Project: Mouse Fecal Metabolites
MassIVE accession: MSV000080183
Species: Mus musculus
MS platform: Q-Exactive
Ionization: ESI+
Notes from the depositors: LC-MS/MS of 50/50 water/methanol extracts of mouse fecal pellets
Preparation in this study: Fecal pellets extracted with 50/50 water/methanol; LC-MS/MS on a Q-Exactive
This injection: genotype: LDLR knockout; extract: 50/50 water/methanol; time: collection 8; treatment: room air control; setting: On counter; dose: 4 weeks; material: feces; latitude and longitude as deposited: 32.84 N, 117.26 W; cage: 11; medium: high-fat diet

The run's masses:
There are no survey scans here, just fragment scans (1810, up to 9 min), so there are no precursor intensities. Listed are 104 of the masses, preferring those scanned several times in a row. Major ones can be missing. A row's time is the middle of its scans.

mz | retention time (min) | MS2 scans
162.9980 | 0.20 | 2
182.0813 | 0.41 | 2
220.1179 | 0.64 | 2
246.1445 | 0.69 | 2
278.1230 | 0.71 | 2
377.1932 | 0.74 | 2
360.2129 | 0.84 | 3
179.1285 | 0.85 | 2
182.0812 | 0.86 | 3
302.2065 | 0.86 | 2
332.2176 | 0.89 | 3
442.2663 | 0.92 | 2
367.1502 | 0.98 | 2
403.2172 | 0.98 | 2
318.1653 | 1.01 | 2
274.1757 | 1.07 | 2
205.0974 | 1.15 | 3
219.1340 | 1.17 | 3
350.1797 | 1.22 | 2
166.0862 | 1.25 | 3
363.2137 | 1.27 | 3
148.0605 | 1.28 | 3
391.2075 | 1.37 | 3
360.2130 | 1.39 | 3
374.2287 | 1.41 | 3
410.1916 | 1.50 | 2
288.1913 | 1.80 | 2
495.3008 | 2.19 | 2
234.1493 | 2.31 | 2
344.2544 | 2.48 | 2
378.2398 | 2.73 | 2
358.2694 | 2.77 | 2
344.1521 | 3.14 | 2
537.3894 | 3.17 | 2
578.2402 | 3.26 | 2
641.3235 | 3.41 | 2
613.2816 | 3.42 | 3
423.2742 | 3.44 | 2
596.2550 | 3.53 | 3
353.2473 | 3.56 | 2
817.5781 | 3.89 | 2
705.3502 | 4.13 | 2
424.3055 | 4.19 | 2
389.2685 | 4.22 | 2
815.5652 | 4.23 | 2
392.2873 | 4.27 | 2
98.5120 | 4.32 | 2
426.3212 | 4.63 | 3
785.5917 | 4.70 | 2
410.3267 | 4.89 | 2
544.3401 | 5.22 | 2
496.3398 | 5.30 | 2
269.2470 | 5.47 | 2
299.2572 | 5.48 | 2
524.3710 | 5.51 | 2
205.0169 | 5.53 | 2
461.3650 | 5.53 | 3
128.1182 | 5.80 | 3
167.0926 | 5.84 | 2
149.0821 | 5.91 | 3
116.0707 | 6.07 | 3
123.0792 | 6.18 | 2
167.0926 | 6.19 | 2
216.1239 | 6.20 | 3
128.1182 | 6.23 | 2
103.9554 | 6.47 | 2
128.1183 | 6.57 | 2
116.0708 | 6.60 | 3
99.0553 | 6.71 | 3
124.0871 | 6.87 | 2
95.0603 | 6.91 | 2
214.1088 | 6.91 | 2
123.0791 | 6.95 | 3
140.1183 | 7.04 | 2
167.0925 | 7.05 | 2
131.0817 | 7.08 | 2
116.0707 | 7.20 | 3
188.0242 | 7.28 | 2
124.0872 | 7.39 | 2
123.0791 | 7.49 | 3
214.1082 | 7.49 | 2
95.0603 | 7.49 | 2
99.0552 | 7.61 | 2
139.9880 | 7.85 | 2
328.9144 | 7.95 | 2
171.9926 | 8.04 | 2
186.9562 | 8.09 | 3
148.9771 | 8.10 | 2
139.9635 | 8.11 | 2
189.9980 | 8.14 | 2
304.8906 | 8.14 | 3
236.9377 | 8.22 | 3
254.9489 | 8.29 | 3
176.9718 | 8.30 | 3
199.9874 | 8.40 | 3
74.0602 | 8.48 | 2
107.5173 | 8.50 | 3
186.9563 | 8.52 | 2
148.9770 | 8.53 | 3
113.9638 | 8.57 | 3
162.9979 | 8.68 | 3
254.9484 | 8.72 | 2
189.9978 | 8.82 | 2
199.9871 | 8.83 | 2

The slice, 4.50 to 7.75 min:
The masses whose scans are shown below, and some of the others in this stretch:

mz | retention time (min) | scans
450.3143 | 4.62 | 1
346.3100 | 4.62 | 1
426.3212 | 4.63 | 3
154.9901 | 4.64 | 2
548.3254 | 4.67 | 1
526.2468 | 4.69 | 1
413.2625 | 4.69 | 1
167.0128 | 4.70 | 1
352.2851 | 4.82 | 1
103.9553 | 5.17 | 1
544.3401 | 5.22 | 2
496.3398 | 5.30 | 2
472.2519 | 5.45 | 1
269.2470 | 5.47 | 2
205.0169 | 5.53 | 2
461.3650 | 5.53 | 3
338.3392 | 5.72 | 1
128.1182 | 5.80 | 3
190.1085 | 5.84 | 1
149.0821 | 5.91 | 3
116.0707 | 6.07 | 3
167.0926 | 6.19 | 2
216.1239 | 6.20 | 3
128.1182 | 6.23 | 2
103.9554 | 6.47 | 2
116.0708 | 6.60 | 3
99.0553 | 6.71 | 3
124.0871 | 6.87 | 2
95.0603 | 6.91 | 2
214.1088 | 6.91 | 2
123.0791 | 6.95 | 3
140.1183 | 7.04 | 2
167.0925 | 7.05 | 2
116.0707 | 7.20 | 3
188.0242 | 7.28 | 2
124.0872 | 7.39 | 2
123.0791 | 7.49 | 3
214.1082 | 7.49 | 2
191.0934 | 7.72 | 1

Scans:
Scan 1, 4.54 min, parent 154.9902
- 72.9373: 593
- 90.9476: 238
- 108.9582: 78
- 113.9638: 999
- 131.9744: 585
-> Likely inorganic or metal-containing ion.

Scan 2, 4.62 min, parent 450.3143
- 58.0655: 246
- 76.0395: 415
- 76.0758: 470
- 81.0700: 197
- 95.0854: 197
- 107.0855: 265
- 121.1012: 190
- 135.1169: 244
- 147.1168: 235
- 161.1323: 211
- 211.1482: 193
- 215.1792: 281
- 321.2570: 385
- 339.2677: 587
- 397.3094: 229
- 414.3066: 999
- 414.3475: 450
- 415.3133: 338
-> Small ions: 161.1323 C12H17+, 147.1168 C11H15+, 135.1169 C10H15+, 121.1012 C9H13+, 107.0855 C8H11+, 95.0854 C7H11+, 81.0700 C6H9+, 76.0758 C3H10NO+, 76.0395 C2H6NO2+, 58.0655 C3H8N+. Formula: undetermined. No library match.

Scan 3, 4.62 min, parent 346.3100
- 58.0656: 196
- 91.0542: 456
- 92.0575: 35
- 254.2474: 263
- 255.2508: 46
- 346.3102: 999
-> [M]+ of C23H40NO; a weak lead is CC(=O)CCCCCCCCCCCC[N+](C)(C)Cc1ccccc1 or something close to it.
Annotated peaks:
- m/z 58.0656 C3H8N+
- m/z 91.0542 C7H7+
- m/z 254.2474 C16H32NO+
- m/z 346.3102 C23H40NO+ precursor

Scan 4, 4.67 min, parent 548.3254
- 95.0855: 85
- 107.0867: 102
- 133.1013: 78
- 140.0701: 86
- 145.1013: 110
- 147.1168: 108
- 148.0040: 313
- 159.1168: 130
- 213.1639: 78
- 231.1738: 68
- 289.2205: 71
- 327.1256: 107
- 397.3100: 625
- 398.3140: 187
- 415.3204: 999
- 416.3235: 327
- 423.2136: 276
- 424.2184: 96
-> Ion formula C27H50NO8S+; adduct and structure open. This scan alone may not settle the call.

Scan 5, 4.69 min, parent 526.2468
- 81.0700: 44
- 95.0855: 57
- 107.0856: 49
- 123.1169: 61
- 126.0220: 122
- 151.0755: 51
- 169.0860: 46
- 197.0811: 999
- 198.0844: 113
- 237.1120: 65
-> Small ions: 123.1169 C9H15+, 95.0855 C7H11+. Formula: undetermined. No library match.

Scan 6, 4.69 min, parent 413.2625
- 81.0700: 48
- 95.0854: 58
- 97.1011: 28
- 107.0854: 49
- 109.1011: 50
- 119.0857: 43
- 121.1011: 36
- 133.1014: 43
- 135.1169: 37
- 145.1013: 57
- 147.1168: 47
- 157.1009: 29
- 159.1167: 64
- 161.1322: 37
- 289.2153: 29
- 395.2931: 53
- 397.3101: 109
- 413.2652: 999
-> Ion formula C24H38NaO4+; adduct and structure open.
Annotated peaks:
- m/z 81.0700 C6H9+
- m/z 95.0854 C7H11+
- m/z 97.1011 C7H13+
- m/z 107.0854 C8H11+
- m/z 109.1011 C8H13+
- m/z 119.0857 C9H11+
- m/z 121.1011 C9H13+
- m/z 133.1014 C10H13+
- m/z 135.1169 C10H15+
- m/z 145.1013 C11H13+
- m/z 147.1168 C11H15+
- m/z 157.1009 C12H13+
- m/z 159.1167 C12H15+
- m/z 161.1322 C12H17+
- m/z 413.2652 C24H38NaO4+ precursor

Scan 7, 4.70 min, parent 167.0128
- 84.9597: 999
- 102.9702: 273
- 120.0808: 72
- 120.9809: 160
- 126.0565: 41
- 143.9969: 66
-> Likely inorganic or metal-containing ion.

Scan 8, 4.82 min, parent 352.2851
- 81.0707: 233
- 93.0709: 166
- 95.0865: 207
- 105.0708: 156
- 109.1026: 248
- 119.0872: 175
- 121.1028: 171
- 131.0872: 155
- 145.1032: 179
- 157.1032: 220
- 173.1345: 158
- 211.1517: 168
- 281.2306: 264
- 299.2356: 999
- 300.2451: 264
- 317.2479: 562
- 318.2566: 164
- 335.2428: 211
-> Tentative composition C21H38NO3+. This scan alone may not settle the call.
Annotated peaks:
- m/z 81.0707 C6H9+
- m/z 93.0709 C7H9+
- m/z 95.0865 C7H11+
- m/z 105.0708 C8H9+
- m/z 299.2356 C21H31O+
- m/z 300.2451 C21H32O+•
- m/z 317.2479 C21H33O2+
- m/z 318.2566 C21H34O2+•

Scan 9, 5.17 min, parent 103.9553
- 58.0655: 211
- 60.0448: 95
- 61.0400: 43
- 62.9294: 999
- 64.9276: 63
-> Formula: undetermined. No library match.

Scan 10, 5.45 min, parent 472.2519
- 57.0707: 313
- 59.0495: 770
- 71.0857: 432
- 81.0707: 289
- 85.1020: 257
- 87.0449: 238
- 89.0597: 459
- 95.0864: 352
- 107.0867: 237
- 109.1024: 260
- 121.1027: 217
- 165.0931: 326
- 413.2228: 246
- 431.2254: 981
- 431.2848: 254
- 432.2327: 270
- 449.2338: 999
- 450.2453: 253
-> Small ions: 109.1024 C8H13+, 107.0867 C8H11+, 95.0864 C7H11+, 89.0597 C4H9O2+, 87.0449 C4H7O2+, 85.1020 C6H13+, 81.0707 C6H9+, 71.0857 C5H11+, 59.0495 C3H7O+, 57.0707 C4H9+. Formula: undetermined. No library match.

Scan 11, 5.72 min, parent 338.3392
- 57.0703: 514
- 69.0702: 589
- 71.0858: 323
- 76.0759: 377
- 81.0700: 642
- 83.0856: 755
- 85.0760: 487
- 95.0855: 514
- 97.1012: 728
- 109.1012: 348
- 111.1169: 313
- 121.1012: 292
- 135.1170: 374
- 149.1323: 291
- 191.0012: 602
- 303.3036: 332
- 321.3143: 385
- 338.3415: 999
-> Probably FA 22:1 amide, C22H43NO, as [M+H]+.
Annotated peaks:
- m/z 57.0703 C4H9+
- m/z 69.0702 C5H9+
- m/z 71.0858 C5H11+
- m/z 76.0759 C3H10NO+
- m/z 81.0700 C6H9+
- m/z 83.0856 C6H11+
- m/z 95.0855 C7H11+
- m/z 97.1012 C7H13+
- m/z 109.1012 C8H13+
- m/z 111.1169 C8H15+
- m/z 121.1012 C9H13+
- m/z 135.1170 C10H15+
- m/z 149.1323 C11H17+
- m/z 303.3036 C22H39+
- m/z 321.3143 C22H41O+
- m/z 338.3415 C22H44NO+ precursor

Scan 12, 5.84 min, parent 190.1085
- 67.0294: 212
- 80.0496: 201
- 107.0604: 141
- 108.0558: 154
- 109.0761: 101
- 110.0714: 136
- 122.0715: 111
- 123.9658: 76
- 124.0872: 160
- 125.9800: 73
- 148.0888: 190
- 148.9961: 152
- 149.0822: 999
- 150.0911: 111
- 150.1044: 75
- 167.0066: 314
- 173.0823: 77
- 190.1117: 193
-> Tentative composition C9H12N5+.
Annotated peaks:
- m/z 67.0294 C3H3N2+
- m/z 80.0496 C5H6N+
- m/z 107.0604 C6H7N2+
- m/z 108.0558 C5H6N3+
- m/z 109.0761 C6H9N2+
- m/z 110.0714 C5H8N3+
- m/z 122.0715 C6H8N3+
- m/z 124.0872 C6H10N3+
- m/z 149.0822 C7H9N4+
- m/z 150.0911 C7H10N4+•
- m/z 173.0823 C9H9N4+

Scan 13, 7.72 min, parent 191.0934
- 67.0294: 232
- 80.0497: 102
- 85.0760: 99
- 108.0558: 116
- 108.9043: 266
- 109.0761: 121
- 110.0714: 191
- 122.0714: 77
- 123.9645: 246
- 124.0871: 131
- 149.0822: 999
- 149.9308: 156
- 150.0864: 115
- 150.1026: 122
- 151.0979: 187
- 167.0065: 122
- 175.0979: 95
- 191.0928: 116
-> C9H11N4O+; most likely C9H10N4O as [M+H]+. No structure assigned.
Annotated peaks:
- m/z 67.0294 C3H3N2+
- m/z 80.0497 C5H6N+
- m/z 108.0558 C5H6N3+
- m/z 109.0761 C6H9N2+
- m/z 110.0714 C5H8N3+
- m/z 122.0714 C6H8N3+
- m/z 124.0871 C6H10N3+
- m/z 149.0822 C7H9N4+
- m/z 191.0928 C9H11N4O+ precursor

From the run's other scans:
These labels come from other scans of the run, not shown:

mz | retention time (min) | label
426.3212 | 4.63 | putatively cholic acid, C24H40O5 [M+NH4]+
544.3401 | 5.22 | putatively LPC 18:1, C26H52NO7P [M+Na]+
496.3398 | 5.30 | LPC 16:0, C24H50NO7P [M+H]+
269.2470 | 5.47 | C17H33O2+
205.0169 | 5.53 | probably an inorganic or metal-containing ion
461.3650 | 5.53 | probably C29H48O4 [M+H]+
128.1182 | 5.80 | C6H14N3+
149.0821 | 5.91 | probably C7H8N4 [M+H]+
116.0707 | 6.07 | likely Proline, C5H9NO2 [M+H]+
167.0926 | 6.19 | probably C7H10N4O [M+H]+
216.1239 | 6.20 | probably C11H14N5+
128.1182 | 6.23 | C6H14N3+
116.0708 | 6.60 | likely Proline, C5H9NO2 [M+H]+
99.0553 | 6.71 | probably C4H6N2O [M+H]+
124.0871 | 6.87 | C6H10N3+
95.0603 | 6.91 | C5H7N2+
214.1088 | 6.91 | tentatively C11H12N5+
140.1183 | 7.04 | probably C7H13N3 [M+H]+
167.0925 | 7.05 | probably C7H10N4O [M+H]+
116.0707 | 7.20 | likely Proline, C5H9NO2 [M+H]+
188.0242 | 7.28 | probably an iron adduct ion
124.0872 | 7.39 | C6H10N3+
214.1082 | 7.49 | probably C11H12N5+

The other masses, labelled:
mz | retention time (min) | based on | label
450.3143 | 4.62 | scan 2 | not assigned
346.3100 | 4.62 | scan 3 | tentatively CC(=O)CCCCCCCCCCCC[N+](C)(C)Cc1ccccc1 or an isomer, C23H40NO [M]+, usually a lab contaminant
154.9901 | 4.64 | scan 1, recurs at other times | probably an inorganic or metal-containing ion (perhaps background, or a peak's tail)
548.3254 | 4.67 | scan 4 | probably C27H50NO8S+
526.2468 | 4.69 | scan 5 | not assigned
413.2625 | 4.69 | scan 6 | C24H38NaO4+
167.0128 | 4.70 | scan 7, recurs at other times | probably an inorganic or metal-containing ion (perhaps background, or a peak's tail)
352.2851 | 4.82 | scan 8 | tentatively C21H38NO3+
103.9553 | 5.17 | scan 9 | not assigned
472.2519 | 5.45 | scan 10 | not assigned
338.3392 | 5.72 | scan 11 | likely FA 22:1 amide, C22H43NO [M+H]+, usually a lab contaminant
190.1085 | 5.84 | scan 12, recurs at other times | tentatively C9H12N5+ (perhaps background, or a peak's tail)
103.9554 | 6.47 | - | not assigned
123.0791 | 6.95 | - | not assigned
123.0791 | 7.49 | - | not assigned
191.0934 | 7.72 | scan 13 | probably C9H10N4O [M+H]+